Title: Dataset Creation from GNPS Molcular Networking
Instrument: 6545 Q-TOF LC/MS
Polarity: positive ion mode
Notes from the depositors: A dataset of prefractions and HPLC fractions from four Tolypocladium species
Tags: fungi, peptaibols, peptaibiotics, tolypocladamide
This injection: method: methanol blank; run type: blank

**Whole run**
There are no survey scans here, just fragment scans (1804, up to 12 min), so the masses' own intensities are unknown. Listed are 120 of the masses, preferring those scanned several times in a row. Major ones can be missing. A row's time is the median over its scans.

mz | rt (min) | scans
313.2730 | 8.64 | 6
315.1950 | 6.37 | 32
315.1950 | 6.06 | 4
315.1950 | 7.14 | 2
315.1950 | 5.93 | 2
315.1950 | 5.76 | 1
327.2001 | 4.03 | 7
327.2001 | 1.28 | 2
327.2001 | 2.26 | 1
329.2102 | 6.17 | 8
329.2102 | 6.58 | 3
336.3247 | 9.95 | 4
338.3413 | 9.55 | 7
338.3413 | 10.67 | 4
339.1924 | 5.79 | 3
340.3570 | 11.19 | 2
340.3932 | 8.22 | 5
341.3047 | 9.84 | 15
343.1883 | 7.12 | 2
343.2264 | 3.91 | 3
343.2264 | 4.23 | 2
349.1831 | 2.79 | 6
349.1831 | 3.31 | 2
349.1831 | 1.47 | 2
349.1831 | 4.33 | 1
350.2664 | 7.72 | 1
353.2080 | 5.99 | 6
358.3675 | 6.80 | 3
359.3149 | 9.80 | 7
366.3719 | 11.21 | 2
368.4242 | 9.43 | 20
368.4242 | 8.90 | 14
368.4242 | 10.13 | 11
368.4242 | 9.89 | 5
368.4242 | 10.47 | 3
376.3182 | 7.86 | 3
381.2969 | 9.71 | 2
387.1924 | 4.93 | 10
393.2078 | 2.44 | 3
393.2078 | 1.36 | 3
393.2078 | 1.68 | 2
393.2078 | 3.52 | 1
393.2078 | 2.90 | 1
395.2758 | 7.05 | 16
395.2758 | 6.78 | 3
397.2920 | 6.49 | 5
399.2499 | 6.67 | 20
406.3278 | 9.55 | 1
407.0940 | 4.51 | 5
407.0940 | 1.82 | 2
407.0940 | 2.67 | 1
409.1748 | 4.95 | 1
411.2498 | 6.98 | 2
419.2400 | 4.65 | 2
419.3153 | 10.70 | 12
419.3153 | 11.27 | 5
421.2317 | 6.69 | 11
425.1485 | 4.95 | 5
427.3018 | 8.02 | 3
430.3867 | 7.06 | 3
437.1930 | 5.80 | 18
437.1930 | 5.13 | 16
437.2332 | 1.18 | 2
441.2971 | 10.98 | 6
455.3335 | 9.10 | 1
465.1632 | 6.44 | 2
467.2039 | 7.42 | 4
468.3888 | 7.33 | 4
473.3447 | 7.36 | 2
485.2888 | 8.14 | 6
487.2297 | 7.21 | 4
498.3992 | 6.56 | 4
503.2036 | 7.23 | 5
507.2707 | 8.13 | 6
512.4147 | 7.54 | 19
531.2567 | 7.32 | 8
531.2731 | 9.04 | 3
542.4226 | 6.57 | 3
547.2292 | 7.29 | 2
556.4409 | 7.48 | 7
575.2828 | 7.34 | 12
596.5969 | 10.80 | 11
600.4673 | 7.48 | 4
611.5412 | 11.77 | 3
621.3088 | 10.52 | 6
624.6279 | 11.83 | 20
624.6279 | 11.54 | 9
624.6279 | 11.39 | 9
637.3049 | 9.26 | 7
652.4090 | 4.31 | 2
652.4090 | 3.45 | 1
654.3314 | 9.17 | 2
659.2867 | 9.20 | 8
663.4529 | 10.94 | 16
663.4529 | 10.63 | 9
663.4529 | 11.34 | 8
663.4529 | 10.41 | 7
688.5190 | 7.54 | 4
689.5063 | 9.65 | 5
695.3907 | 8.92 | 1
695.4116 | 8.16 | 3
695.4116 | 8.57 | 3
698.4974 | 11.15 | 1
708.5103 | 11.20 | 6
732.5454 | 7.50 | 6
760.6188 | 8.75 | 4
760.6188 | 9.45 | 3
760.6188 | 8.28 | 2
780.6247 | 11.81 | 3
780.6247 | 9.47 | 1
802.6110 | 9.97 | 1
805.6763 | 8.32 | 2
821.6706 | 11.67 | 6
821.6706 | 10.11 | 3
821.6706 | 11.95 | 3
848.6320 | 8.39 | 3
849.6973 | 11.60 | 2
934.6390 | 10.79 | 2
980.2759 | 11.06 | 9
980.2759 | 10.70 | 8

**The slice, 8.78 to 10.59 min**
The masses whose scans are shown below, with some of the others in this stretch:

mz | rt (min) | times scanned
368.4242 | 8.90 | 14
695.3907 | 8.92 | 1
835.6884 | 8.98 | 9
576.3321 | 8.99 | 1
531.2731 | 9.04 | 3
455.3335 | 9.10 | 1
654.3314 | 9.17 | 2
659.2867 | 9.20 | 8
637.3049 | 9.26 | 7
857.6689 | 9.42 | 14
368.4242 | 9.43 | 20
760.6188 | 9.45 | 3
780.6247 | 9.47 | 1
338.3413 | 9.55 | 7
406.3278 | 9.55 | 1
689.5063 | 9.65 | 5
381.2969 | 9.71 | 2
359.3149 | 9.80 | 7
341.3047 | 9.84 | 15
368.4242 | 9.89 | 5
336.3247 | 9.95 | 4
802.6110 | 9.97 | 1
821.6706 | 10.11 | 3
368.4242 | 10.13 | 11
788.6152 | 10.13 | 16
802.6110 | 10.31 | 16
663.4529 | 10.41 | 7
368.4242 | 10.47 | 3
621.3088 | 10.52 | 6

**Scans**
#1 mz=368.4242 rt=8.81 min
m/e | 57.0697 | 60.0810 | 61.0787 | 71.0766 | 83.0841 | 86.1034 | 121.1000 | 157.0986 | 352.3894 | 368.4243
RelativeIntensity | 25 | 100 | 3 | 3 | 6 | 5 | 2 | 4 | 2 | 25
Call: [M]+ of C25H54N; probably docosyl(trimethyl)azanium, CCCCCCCCCCCCCCCCCCCCCC[N+](C)(C)C or a near isomer. Class: Organonitrogen compounds.
Fragment ions:
- 368.4243 C25H54N+ precursor
- 60.0810 C3H10N+
- 57.0697 C4H9+

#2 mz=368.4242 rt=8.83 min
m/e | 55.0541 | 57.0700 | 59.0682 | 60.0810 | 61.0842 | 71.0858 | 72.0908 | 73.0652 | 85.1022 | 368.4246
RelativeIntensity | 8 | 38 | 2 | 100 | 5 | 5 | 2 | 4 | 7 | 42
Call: [M]+ of C25H54N; probably docosyl(trimethyl)azanium, CCCCCCCCCCCCCCCCCCCCCC[N+](C)(C)C or a near isomer. Class: Organonitrogen compounds.
Fragment ions:
- 368.4246 C25H54N+ precursor
- 71.0858 C5H11+
- 60.0810 C3H10N+
- 57.0700 C4H9+
- 55.0541 C4H7+

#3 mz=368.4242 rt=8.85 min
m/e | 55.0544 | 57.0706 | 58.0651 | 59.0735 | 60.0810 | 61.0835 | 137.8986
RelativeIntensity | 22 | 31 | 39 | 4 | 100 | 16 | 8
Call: [M]+ of C25H54N; a weak lead is docosyl(trimethyl)azanium, CCCCCCCCCCCCCCCCCCCCCC[N+](C)(C)C or something close to it. Class: Organonitrogen compounds.
Fragment ions:
- 60.0810 C3H10N+
- 58.0651 C3H8N+
- 57.0706 C4H9+
- 55.0544 C4H7+

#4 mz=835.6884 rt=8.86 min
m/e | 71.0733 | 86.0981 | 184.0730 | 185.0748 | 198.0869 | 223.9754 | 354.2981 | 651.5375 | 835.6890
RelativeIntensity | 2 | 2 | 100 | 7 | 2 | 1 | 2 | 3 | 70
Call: Ion formula C46H96N2O8P+; adduct and structure open. Class: Glycerophospholipids.
Fragment ions:
- 835.6890 C46H96N2O8P+ precursor
- 184.0730 C5H15NO4P+

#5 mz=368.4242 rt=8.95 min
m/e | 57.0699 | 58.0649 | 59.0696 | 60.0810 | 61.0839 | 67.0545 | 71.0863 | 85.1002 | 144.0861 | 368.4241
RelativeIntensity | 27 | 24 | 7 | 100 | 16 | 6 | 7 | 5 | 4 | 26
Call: [M]+ of C25H54N; probably docosyl(trimethyl)azanium, CCCCCCCCCCCCCCCCCCCCCC[N+](C)(C)C or a near isomer. Class: Organonitrogen compounds.
Fragment ions:
- 368.4241 C25H54N+ precursor
- 85.1002 C6H13+
- 71.0863 C5H11+
- 60.0810 C3H10N+
- 58.0649 C3H8N+
- 57.0699 C4H9+

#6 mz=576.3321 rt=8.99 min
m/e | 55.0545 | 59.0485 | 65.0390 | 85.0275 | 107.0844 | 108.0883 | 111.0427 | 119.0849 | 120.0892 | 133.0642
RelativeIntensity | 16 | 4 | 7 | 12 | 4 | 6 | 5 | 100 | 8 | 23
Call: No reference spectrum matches. No confident formula. By mass alone: 119.0849 C9H11+, 85.0275 C4H5O2+, 65.0390 C5H5+, 55.0545 C4H7+.

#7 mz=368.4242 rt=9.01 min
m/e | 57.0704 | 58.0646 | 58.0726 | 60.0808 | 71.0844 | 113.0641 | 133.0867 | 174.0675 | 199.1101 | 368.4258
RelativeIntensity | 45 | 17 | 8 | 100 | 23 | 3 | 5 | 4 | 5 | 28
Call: [M]+ of C25H54N; probably docosyl(trimethyl)azanium, CCCCCCCCCCCCCCCCCCCCCC[N+](C)(C)C or a near isomer. Class: Organonitrogen compounds.
Fragment ions:
- 368.4258 C25H54N+ precursor
- 71.0844 C5H11+
- 60.0808 C3H10N+
- 58.0646 C3H8N+
- 57.0704 C4H9+

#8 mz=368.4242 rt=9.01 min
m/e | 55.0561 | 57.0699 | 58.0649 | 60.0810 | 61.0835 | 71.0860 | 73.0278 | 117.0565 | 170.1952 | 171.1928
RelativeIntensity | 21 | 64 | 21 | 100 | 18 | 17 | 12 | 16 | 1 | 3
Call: [M]+ of C25H54N; probably docosyl(trimethyl)azanium, CCCCCCCCCCCCCCCCCCCCCC[N+](C)(C)C or a near isomer. Class: Organonitrogen compounds.
Fragment ions:
- 71.0860 C5H11+
- 60.0810 C3H10N+
- 58.0649 C3H8N+
- 57.0699 C4H9+

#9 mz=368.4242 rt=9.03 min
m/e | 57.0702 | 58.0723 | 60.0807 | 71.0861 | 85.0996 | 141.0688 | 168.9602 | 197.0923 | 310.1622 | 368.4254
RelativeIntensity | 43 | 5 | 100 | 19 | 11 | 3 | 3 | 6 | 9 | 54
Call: [M]+ of C25H54N; probably docosyl(trimethyl)azanium, CCCCCCCCCCCCCCCCCCCCCC[N+](C)(C)C or a near isomer. Class: Organonitrogen compounds.
Fragment ions:
- 368.4254 C25H54N+ precursor
- 71.0861 C5H11+
- 60.0807 C3H10N+
- 57.0702 C4H9+

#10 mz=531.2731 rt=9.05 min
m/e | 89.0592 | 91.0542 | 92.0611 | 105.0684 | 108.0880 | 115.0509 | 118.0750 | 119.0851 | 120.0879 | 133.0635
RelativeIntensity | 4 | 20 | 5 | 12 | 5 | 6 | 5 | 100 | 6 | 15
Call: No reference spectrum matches. No confident formula. By mass alone: 119.0851 C9H11+, 91.0542 C7H7+.

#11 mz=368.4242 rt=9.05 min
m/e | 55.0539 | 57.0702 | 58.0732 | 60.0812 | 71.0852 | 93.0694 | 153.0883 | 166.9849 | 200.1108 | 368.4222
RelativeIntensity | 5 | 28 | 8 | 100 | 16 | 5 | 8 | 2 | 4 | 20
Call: [M]+ of C25H54N; probably docosyl(trimethyl)azanium, CCCCCCCCCCCCCCCCCCCCCC[N+](C)(C)C or a near isomer. Class: Organonitrogen compounds.
Fragment ions:
- 368.4222 C25H54N+ precursor
- 71.0852 C5H11+
- 60.0812 C3H10N+
- 57.0702 C4H9+
- 55.0539 C4H7+

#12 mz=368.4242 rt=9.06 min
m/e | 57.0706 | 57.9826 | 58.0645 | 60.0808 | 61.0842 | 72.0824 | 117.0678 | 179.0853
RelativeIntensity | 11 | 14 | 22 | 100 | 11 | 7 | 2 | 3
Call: [M]+ of C25H54N; probably docosyl(trimethyl)azanium, CCCCCCCCCCCCCCCCCCCCCC[N+](C)(C)C or a near isomer. Class: Organonitrogen compounds.
Fragment ions:
- 60.0808 C3H10N+
- 58.0645 C3H8N+
- 57.0706 C4H9+

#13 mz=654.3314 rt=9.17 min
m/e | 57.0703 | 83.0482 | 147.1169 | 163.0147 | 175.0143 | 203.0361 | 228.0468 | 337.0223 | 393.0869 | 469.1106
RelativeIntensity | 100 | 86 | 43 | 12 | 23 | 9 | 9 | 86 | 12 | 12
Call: Ion C33H54NO8P2+, likely [M+NH4]+ of C33H50O8P2; structure open.
Fragment ions:
- 393.0869 C15H23O8P2+
- 337.0223 C11H15O8P2+
- 175.0143 C6H8O4P+
- 163.0147 C5H8O4P+
- 147.1169 C11H15+
- 83.0482 C5H7O+
- 57.0703 C4H9+
Candidates for C33H50O8P2 [M+NH4]+, with the chance of each:
- CC(C)(C)c1ccc(OP2(=O)OCC3(CO2)COP(=O)(Oc2ccc(C(C)(C)C)cc2C(C)(C)C)OC3)c(C(C)(C)C)c1 (0.41)
- none of these (0.59)

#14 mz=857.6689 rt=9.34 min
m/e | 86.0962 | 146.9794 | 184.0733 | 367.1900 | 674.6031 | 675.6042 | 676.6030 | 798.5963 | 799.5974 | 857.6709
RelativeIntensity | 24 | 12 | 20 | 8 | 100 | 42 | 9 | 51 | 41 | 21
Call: Ion formula C46H95N2NaO8P+; adduct and structure open.
Fragment ions:
- 857.6709 C46H95N2NaO8P+ precursor
- 799.5974 C42H85N2NaO8P+
- 798.5963 C43H86NNaO8P+
- 86.0962 C5H12N+

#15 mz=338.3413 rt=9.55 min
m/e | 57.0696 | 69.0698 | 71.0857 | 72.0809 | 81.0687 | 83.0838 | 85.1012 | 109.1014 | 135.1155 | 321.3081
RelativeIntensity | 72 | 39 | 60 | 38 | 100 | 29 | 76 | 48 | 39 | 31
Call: Ion formula C22H44NO+; adduct and structure open.

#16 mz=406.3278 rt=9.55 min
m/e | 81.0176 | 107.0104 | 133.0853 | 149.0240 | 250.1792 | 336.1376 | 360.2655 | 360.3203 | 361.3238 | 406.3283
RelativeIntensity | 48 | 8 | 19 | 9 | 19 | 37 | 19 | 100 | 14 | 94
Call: Ion formula probably C23H45NNaO3+. This ion alone may not settle the call.

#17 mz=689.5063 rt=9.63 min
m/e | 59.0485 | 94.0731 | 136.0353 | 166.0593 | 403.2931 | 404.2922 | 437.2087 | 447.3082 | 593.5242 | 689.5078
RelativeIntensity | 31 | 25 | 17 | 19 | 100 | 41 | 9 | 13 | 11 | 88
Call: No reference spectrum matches. No confident formula. By mass alone: 59.0485 C3H7O+.

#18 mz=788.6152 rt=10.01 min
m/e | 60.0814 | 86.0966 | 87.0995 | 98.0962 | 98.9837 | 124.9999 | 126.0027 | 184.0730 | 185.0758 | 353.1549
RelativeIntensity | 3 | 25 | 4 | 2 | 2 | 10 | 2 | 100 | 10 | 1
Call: Fragments are those of a phosphatidylcholine. Mass fits PC 36:1, C44H86NO8P, as [M+H]+.
Fragment ions:
- 184.0730 C5H15NO4P+
- 124.9999 C2H6O4P+
- 86.0966 C5H12N+

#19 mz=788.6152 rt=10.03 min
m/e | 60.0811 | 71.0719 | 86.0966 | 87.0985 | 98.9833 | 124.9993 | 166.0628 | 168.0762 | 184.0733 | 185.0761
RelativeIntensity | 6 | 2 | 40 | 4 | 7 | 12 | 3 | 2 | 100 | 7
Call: [M+H]+ of PC 36:1, C44H86NO8P (rule-based lipid annotation). Sum composition; the individual chains are not resolved.
Fragment ions:
- 184.0733 C5H15NO4P+
- 124.9993 C2H6O4P+
- 98.9833 H4O4P+
- 86.0966 C5H12N+
- 60.0811 C3H10N+

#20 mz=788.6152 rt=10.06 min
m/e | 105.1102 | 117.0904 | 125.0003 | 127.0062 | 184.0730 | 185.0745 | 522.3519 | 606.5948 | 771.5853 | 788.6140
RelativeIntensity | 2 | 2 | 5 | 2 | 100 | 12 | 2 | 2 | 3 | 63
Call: Level 3: PC 36:1 | C44H86NO8P | [M+H]+. Sum composition; the individual chains are not resolved.
Fragment ions:
- 788.6140 C44H87NO8P+ precursor
- 184.0730 C5H15NO4P+
- 125.0003 C2H6O4P+

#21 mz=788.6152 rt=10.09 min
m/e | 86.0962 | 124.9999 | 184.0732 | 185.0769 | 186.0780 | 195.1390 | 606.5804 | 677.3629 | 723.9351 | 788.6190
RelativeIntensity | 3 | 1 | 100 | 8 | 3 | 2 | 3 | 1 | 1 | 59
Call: PC 36:1, C44H86NO8P, [M+H]+; phosphatidylcholine by its class-specific fragments.
Fragment ions:
- 788.6190 C44H87NO8P+ precursor
- 184.0732 C5H15NO4P+

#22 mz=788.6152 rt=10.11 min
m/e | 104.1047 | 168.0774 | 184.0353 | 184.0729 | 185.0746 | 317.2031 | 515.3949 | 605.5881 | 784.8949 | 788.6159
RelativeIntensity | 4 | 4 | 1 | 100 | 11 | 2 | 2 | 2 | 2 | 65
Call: Fragments are those of a phosphatidylcholine. Mass fits PC 36:1, C44H86NO8P, as [M+H]+.
Fragment ions:
- 788.6159 C44H87NO8P+ precursor
- 184.0729 C5H15NO4P+
- 168.0774 C5H15NO3P+

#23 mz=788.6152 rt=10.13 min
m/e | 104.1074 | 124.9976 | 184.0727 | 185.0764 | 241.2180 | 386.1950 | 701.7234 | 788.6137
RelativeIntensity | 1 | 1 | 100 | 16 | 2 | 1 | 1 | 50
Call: Fragments are those of a phosphatidylcholine. Mass fits PC 36:1, C44H86NO8P, as [M+H]+.
Fragment ions:
- 788.6137 C44H87NO8P+ precursor
- 184.0727 C5H15NO4P+

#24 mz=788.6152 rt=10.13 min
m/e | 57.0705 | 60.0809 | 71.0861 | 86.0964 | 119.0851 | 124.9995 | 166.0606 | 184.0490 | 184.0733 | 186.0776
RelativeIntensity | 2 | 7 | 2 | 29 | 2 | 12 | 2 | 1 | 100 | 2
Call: Fragments are those of a phosphatidylcholine. Mass fits PC 36:1, C44H86NO8P, as [M+H]+.
Fragment ions:
- 184.0733 C5H15NO4P+
- 124.9995 C2H6O4P+
- 86.0964 C5H12N+
- 60.0809 C3H10N+

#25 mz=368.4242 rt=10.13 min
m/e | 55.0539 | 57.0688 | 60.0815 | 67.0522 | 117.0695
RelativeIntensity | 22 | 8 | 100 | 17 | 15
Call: Ion formula C25H54N+; adduct and structure open. Class: Organonitrogen compounds.
Fragment ions:
- 60.0815 C3H10N+
- 57.0688 C4H9+
- 55.0539 C4H7+
Candidates for C25H54N [M]+, with the chance of each:
- docosyl(trimethyl)azanium, CCCCCCCCCCCCCCCCCCCCCC[N+](C)(C)C (0.17)
- docosan-6-yl(trimethyl)azanium, CCCCCCCCCCCCCCCCC(CCCCC)[N+](C)(C)C (0.05)
- docosan-9-yl(trimethyl)azanium, CCCCCCCCCCCCCC(CCCCCCCC)[N+](C)(C)C (0.04)
- docosan-8-yl(trimethyl)azanium, CCCCCCCCCCCCCCC(CCCCCCC)[N+](C)(C)C (0.04)
- docosan-2-yl(trimethyl)azanium, CCCCCCCCCCCCCCCCCCCCC(C)[N+](C)(C)C (0.04)
- none of these (0.66)

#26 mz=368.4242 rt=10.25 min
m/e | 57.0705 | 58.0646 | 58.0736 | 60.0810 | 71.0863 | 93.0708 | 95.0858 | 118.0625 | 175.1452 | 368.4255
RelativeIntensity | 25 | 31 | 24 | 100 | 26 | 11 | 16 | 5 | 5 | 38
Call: [M]+ of C25H54N; probably docosyl(trimethyl)azanium, CCCCCCCCCCCCCCCCCCCCCC[N+](C)(C)C or a near isomer. Class: Organonitrogen compounds.
Fragment ions:
- 368.4255 C25H54N+ precursor
- 71.0863 C5H11+
- 60.0810 C3H10N+
- 58.0646 C3H8N+
- 57.0705 C4H9+

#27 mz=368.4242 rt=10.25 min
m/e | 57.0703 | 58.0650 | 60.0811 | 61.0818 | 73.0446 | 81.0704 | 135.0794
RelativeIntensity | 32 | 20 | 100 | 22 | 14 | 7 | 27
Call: [M]+ of C25H54N; a weak lead is docosyl(trimethyl)azanium, CCCCCCCCCCCCCCCCCCCCCC[N+](C)(C)C or something close to it. Class: Organonitrogen compounds.
Fragment ions:
- 60.0811 C3H10N+
- 58.0650 C3H8N+
- 57.0703 C4H9+
Candidates for C25H54N [M]+, with the chance of each:
- docosyl(trimethyl)azanium, CCCCCCCCCCCCCCCCCCCCCC[N+](C)(C)C (0.39)
- none of these (0.61)

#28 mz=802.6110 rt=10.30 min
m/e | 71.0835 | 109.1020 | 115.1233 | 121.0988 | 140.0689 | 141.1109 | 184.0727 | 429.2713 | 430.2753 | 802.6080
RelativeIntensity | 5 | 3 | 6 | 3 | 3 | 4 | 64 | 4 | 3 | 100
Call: Ion formula probably C48H85NO6P+.
Fragment ions:
- 802.6080 C48H85NO6P+ precursor
- 430.2753 C29H36NO2+
- 184.0727 C5H15NO4P+
- 109.1020 C8H13+
Candidates for C48H84NO6P [M+H]+, with the chance of each:
- CC(C)=CCCC(C)=CCCC(C)=CCCC(C)=CCOCC(COP(=O)([O-])OCC[N+](C)(C)C)OCC=C(C)CCC=C(C)CCC=C(C)CCC=C(C)C (0.11)
- C[N+](C)(C)CCOP(=O)([O-])OCC(COCCCCCCCCC1CCC2C(C1)C1C3CCC3C21)OCCCCCCCCC1CCC2C(C1)C1C3CCC3C21 (0.05)
- none of these (0.84)

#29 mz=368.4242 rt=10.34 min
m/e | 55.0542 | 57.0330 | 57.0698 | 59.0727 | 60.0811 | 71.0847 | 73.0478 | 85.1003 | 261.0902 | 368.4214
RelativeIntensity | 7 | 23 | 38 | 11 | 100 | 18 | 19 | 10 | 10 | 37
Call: [M]+ of C25H54N; a weak lead is docosyl(trimethyl)azanium, CCCCCCCCCCCCCCCCCCCCCC[N+](C)(C)C or something close to it. Class: Organonitrogen compounds.
Fragment ions:
- 368.4214 C25H54N+ precursor
- 85.1003 C6H13+
- 71.0847 C5H11+
- 60.0811 C3H10N+
- 57.0698 C4H9+
- 55.0542 C4H7+
Candidates for C25H54N [M]+, with the chance of each:
- docosyl(trimethyl)azanium, CCCCCCCCCCCCCCCCCCCCCC[N+](C)(C)C (0.38)
- none of these (0.62)

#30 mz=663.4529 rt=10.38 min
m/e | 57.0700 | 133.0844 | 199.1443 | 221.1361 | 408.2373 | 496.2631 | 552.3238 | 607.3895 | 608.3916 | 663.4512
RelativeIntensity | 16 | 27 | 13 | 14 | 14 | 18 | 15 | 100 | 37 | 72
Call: Ion C42H64O4P+, likely [M+H]+ of C42H63O4P; structure open.

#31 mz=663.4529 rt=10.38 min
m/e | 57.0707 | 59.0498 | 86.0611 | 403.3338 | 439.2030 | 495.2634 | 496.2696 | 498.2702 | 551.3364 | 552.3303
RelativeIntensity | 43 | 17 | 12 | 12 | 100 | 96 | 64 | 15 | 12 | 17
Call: Ion C42H64O4P+, likely [M+H]+ of C42H63O4P; structure open. Class: Organic phosphoric acids and derivatives.
Fragment ions:
- 495.2634 C30H40O4P+
- 439.2030 C26H32O4P+
- 59.0498 C3H7O+
- 57.0707 C4H9+
Candidates for C42H63O4P [M+H]+, with the chance of each:
- Tris(2,4-di-tert-butylphenyl)phosphate, CC(C)(C)c1ccc(OP(=O)(Oc2ccc(C(C)(C)C)cc2C(C)(C)C)Oc2ccc(C(C)(C)C)cc2C(C)(C)C)c(C(C)(C)C)c1 (0.10)
- tris(2,3-ditert-butylphenyl) phosphate, CC(C)(C)c1cccc(OP(=O)(Oc2cccc(C(C)(C)C)c2C(C)(C)C)Oc2cccc(C(C)(C)C)c2C(C)(C)C)c1C(C)(C)C (0.07)
- tris(2,6-ditert-butylphenyl) phosphate, CC(C)(C)c1cccc(C(C)(C)C)c1OP(=O)(Oc1c(C(C)(C)C)cccc1C(C)(C)C)Oc1c(C(C)(C)C)cccc1C(C)(C)C (0.05)
- none of these (0.78)

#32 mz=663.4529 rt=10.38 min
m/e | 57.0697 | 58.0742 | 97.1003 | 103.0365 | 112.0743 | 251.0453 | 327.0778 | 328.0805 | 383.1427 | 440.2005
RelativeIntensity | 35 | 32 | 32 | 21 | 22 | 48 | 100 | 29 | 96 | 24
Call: Ion formula C42H64O4P+; adduct and structure open. This scan alone may not settle the call.

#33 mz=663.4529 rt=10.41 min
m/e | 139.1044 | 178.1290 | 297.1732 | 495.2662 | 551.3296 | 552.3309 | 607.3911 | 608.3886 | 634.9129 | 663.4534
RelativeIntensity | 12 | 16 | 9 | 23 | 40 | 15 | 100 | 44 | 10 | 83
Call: Tentatively Tris(2,4-di-tert-butylphenyl)phosphate, CC(C)(C)c1ccc(OP(=O)(Oc2ccc(C(C)(C)C)cc2C(C)(C)C)Oc2ccc(C(C)(C)C)cc2C(C)(C)C)c(C(C)(C)C)c1 (C42H63O4P, [M+H]+). This scan alone may not settle the call.
Fragment ions:
- 663.4534 C42H64O4P+ precursor
- 607.3911 C38H56O4P+
- 551.3296 C34H48O4P+
- 495.2662 C30H40O4P+
Candidates for C42H63O4P [M+H]+, with the chance of each:
- Tris(2,4-di-tert-butylphenyl)phosphate, CC(C)(C)c1ccc(OP(=O)(Oc2ccc(C(C)(C)C)cc2C(C)(C)C)Oc2ccc(C(C)(C)C)cc2C(C)(C)C)c(C(C)(C)C)c1 (0.50)
- tris(2,6-ditert-butylphenyl) phosphate, CC(C)(C)c1cccc(C(C)(C)C)c1OP(=O)(Oc1c(C(C)(C)C)cccc1C(C)(C)C)Oc1c(C(C)(C)C)cccc1C(C)(C)C (0.08)
- tris(2,5-ditert-butylphenyl) phosphate, CC(C)(C)c1ccc(C(C)(C)C)c(OP(=O)(Oc2cc(C(C)(C)C)ccc2C(C)(C)C)Oc2cc(C(C)(C)C)ccc2C(C)(C)C)c1 (0.03)
- none of these (0.39)

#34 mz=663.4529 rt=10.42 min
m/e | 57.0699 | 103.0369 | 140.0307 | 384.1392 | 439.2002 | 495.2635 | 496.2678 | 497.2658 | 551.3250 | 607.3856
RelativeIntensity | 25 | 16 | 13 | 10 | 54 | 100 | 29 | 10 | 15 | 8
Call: Ion C42H64O4P+, likely [M+H]+ of C42H63O4P; structure open. Class: Organic phosphoric acids and derivatives.
Fragment ions:
- 551.3250 C34H48O4P+
- 495.2635 C30H40O4P+
- 439.2002 C26H32O4P+
- 57.0699 C4H9+
Candidates for C42H63O4P [M+H]+, with the chance of each:
- Tris(2,4-di-tert-butylphenyl)phosphate, CC(C)(C)c1ccc(OP(=O)(Oc2ccc(C(C)(C)C)cc2C(C)(C)C)Oc2ccc(C(C)(C)C)cc2C(C)(C)C)c(C(C)(C)C)c1 (0.18)
- tris(2,3-ditert-butylphenyl) phosphate, CC(C)(C)c1cccc(OP(=O)(Oc2cccc(C(C)(C)C)c2C(C)(C)C)Oc2cccc(C(C)(C)C)c2C(C)(C)C)c1C(C)(C)C (0.12)
- tris(2,6-ditert-butylphenyl) phosphate, CC(C)(C)c1cccc(C(C)(C)C)c1OP(=O)(Oc1c(C(C)(C)C)cccc1C(C)(C)C)Oc1c(C(C)(C)C)cccc1C(C)(C)C (0.09)
- none of these (0.61)

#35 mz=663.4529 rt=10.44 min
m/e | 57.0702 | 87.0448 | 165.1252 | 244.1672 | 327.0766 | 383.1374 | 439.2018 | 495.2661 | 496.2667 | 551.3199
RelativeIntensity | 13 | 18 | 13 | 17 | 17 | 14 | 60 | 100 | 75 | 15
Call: Ion C42H64O4P+, likely [M+H]+ of C42H63O4P; structure open.
Fragment ions:
- 495.2661 C30H40O4P+
- 439.2018 C26H32O4P+
- 327.0766 C18H16O4P+
- 57.0702 C4H9+
Candidates for C42H63O4P [M+H]+, with the chance of each:
- Tris(2,4-di-tert-butylphenyl)phosphate, CC(C)(C)c1ccc(OP(=O)(Oc2ccc(C(C)(C)C)cc2C(C)(C)C)Oc2ccc(C(C)(C)C)cc2C(C)(C)C)c(C(C)(C)C)c1 (0.19)
- tris(2,6-ditert-butylphenyl) phosphate, CC(C)(C)c1cccc(C(C)(C)C)c1OP(=O)(Oc1c(C(C)(C)C)cccc1C(C)(C)C)Oc1c(C(C)(C)C)cccc1C(C)(C)C (0.09)
- none of these (0.72)

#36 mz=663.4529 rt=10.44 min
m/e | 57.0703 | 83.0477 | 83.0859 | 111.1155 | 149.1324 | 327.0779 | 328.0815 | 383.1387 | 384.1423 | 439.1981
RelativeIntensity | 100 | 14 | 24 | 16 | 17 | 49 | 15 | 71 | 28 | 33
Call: Ion C42H64O4P+, likely [M+H]+ of C42H63O4P; structure open. Class: Organic phosphoric acids and derivatives.
Fragment ions:
- 383.1387 C22H24O4P+
- 149.1324 C11H17+
- 83.0859 C6H11+
- 57.0703 C4H9+
Candidates for C42H63O4P [M+H]+, with the chance of each:
- Tris(2,4-di-tert-butylphenyl)phosphate, CC(C)(C)c1ccc(OP(=O)(Oc2ccc(C(C)(C)C)cc2C(C)(C)C)Oc2ccc(C(C)(C)C)cc2C(C)(C)C)c(C(C)(C)C)c1 (0.06)
- tris[2-(2,4,4-trimethylpentan-2-yl)phenyl] phosphate, CC(C)(C)CC(C)(C)c1ccccc1OP(=O)(Oc1ccccc1C(C)(C)CC(C)(C)C)Oc1ccccc1C(C)(C)CC(C)(C)C (0.05)
- none of these (0.89)

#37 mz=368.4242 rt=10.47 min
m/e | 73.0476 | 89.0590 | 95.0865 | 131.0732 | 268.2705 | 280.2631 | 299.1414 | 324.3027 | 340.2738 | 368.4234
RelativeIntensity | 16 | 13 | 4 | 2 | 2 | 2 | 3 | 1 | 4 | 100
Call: Ion formula C25H54N+; adduct and structure open. This scan alone may not settle the call.

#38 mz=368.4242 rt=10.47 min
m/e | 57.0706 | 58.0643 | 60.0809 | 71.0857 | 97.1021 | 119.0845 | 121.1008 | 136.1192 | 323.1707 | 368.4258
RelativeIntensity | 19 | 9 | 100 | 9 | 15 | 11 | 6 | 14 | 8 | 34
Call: [M]+ of C25H54N; probably docosyl(trimethyl)azanium, CCCCCCCCCCCCCCCCCCCCCC[N+](C)(C)C or a near isomer. Class: Organonitrogen compounds.
Fragment ions:
- 368.4258 C25H54N+ precursor
- 71.0857 C5H11+
- 60.0809 C3H10N+
- 58.0643 C3H8N+
- 57.0706 C4H9+

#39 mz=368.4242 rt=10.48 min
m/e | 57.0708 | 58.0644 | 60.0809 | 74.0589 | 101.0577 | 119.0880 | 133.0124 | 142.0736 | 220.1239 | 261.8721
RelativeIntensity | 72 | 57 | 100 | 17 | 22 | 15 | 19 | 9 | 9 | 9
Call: [M]+ of C25H54N; probably docosyl(trimethyl)azanium, CCCCCCCCCCCCCCCCCCCCCC[N+](C)(C)C or a near isomer. Class: Organonitrogen compounds. This scan alone may not settle the call.
Fragment ions:
- 60.0809 C3H10N+
- 58.0644 C3H8N+
- 57.0708 C4H9+

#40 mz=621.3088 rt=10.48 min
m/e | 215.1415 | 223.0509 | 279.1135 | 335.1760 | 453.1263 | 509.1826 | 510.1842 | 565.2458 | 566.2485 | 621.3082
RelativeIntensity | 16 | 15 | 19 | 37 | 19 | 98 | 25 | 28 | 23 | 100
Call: Ion C33H51O7P2+, likely [M+H]+ of C33H50O7P2; structure open.
Fragment ions:
- 621.3082 C33H51O7P2+ precursor
- 565.2458 C29H43O7P2+
- 509.1826 C25H35O7P2+
- 279.1135 C15H20O3P+
- 223.0509 C11H12O3P+
- 215.1415 C15H19O+

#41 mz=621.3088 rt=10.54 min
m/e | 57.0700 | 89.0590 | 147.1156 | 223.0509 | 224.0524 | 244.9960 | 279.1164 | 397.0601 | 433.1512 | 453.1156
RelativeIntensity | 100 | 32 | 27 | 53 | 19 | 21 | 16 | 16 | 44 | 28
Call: Ion C33H51O7P2+, likely [M+H]+ of C33H50O7P2; structure open.
Fragment ions:
- 433.1512 C19H31O7P2+
- 397.0601 C17H19O7P2+
- 279.1164 C22H15+
- 244.9960 C5H11O7P2+
- 223.0509 C11H12O3P+
- 147.1156 C11H15+
- 57.0700 C4H9+

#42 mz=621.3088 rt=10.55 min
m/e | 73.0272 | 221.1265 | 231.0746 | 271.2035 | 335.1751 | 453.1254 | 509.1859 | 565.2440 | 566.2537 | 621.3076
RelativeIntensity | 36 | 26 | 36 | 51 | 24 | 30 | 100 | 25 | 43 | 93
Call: Ion formula C33H51O7P2+; adduct and structure open. This scan alone may not settle the call.

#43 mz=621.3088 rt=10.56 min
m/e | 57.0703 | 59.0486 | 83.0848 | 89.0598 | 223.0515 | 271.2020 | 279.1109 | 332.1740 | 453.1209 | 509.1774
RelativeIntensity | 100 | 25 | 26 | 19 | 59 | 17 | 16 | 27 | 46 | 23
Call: Ion formula probably C33H51O7P2+. This scan alone may not settle the call.
Fragment ions:
- 453.1209 C21H27O7P2+
- 279.1109 C8H25O6P2+
- 223.0515 C11H12O3P+
- 83.0848 C6H11+
- 59.0486 C3H7O+
- 57.0703 C4H9+
Candidates for C33H50O7P2 [M+H]+, with the chance of each:
- CC(C)(C)c1ccc(OP2OCC3(CO2)COP(=O)(Oc2ccc(C(C)(C)C)cc2C(C)(C)C)OC3)c(C(C)(C)C)c1 (0.12)
- CC(C)(C)c1ccc(OP2OCC3(CO2)COP(Oc2ccc(C(C)(C)C)cc2C(C)(C)CO)OC3)c(C(C)(C)C)c1 (in silico) (0.03)
- none of these (0.85)

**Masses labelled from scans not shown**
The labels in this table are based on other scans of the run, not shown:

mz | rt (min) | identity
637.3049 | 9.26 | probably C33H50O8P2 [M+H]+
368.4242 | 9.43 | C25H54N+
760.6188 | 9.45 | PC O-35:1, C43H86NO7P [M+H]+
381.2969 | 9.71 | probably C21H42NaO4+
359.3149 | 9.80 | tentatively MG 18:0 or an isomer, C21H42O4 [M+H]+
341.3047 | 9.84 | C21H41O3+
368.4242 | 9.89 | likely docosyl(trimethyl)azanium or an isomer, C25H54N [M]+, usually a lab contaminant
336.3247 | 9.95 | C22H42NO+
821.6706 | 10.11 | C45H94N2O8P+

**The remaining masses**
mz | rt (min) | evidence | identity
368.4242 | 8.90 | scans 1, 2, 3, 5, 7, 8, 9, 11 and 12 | likely docosyl(trimethyl)azanium or an isomer, C25H54N [M]+, usually a lab contaminant
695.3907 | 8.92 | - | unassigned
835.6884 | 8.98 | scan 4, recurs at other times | C46H96N2O8P+ (perhaps background, or a peak's tail)
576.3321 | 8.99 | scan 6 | unassigned
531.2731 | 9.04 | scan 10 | unassigned
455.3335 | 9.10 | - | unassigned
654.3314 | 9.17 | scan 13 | probably C33H50O8P2 [M+NH4]+
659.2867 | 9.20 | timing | probably [M+Na]+ of the molecule that gives 654.3314 (C33H50O8P2)
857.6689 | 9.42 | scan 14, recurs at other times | C46H95N2NaO8P+ (perhaps background, or a peak's tail)
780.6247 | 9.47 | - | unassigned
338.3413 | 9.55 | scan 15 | probably C22H44NO+
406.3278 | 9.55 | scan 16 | tentatively C23H45NNaO3+
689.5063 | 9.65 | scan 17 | unassigned
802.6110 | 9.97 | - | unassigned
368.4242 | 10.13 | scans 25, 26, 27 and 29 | likely docosyl(trimethyl)azanium or an isomer, C25H54N [M]+, usually a lab contaminant
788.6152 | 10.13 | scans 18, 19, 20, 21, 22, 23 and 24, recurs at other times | PC 36:1, C44H86NO8P [M+H]+ (perhaps background, or a peak's tail)
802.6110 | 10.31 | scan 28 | tentatively C48H85NO6P+
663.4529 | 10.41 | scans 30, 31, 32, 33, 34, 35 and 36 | tentatively Tris(2,4-di-tert-butylphenyl)phosphate, C42H63O4P [M+H]+, usually a lab contaminant
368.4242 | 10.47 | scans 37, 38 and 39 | likely docosyl(trimethyl)azanium or an isomer, C25H54N [M]+, usually a lab contaminant
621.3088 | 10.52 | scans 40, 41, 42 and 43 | probably C33H50O7P2 [M+H]+

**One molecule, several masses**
- At 9.17 min, 2 masses probably come from one molecule, C33H50O8P2: 654.3314 [M+NH4]+ and 659.2867 [M+Na]+.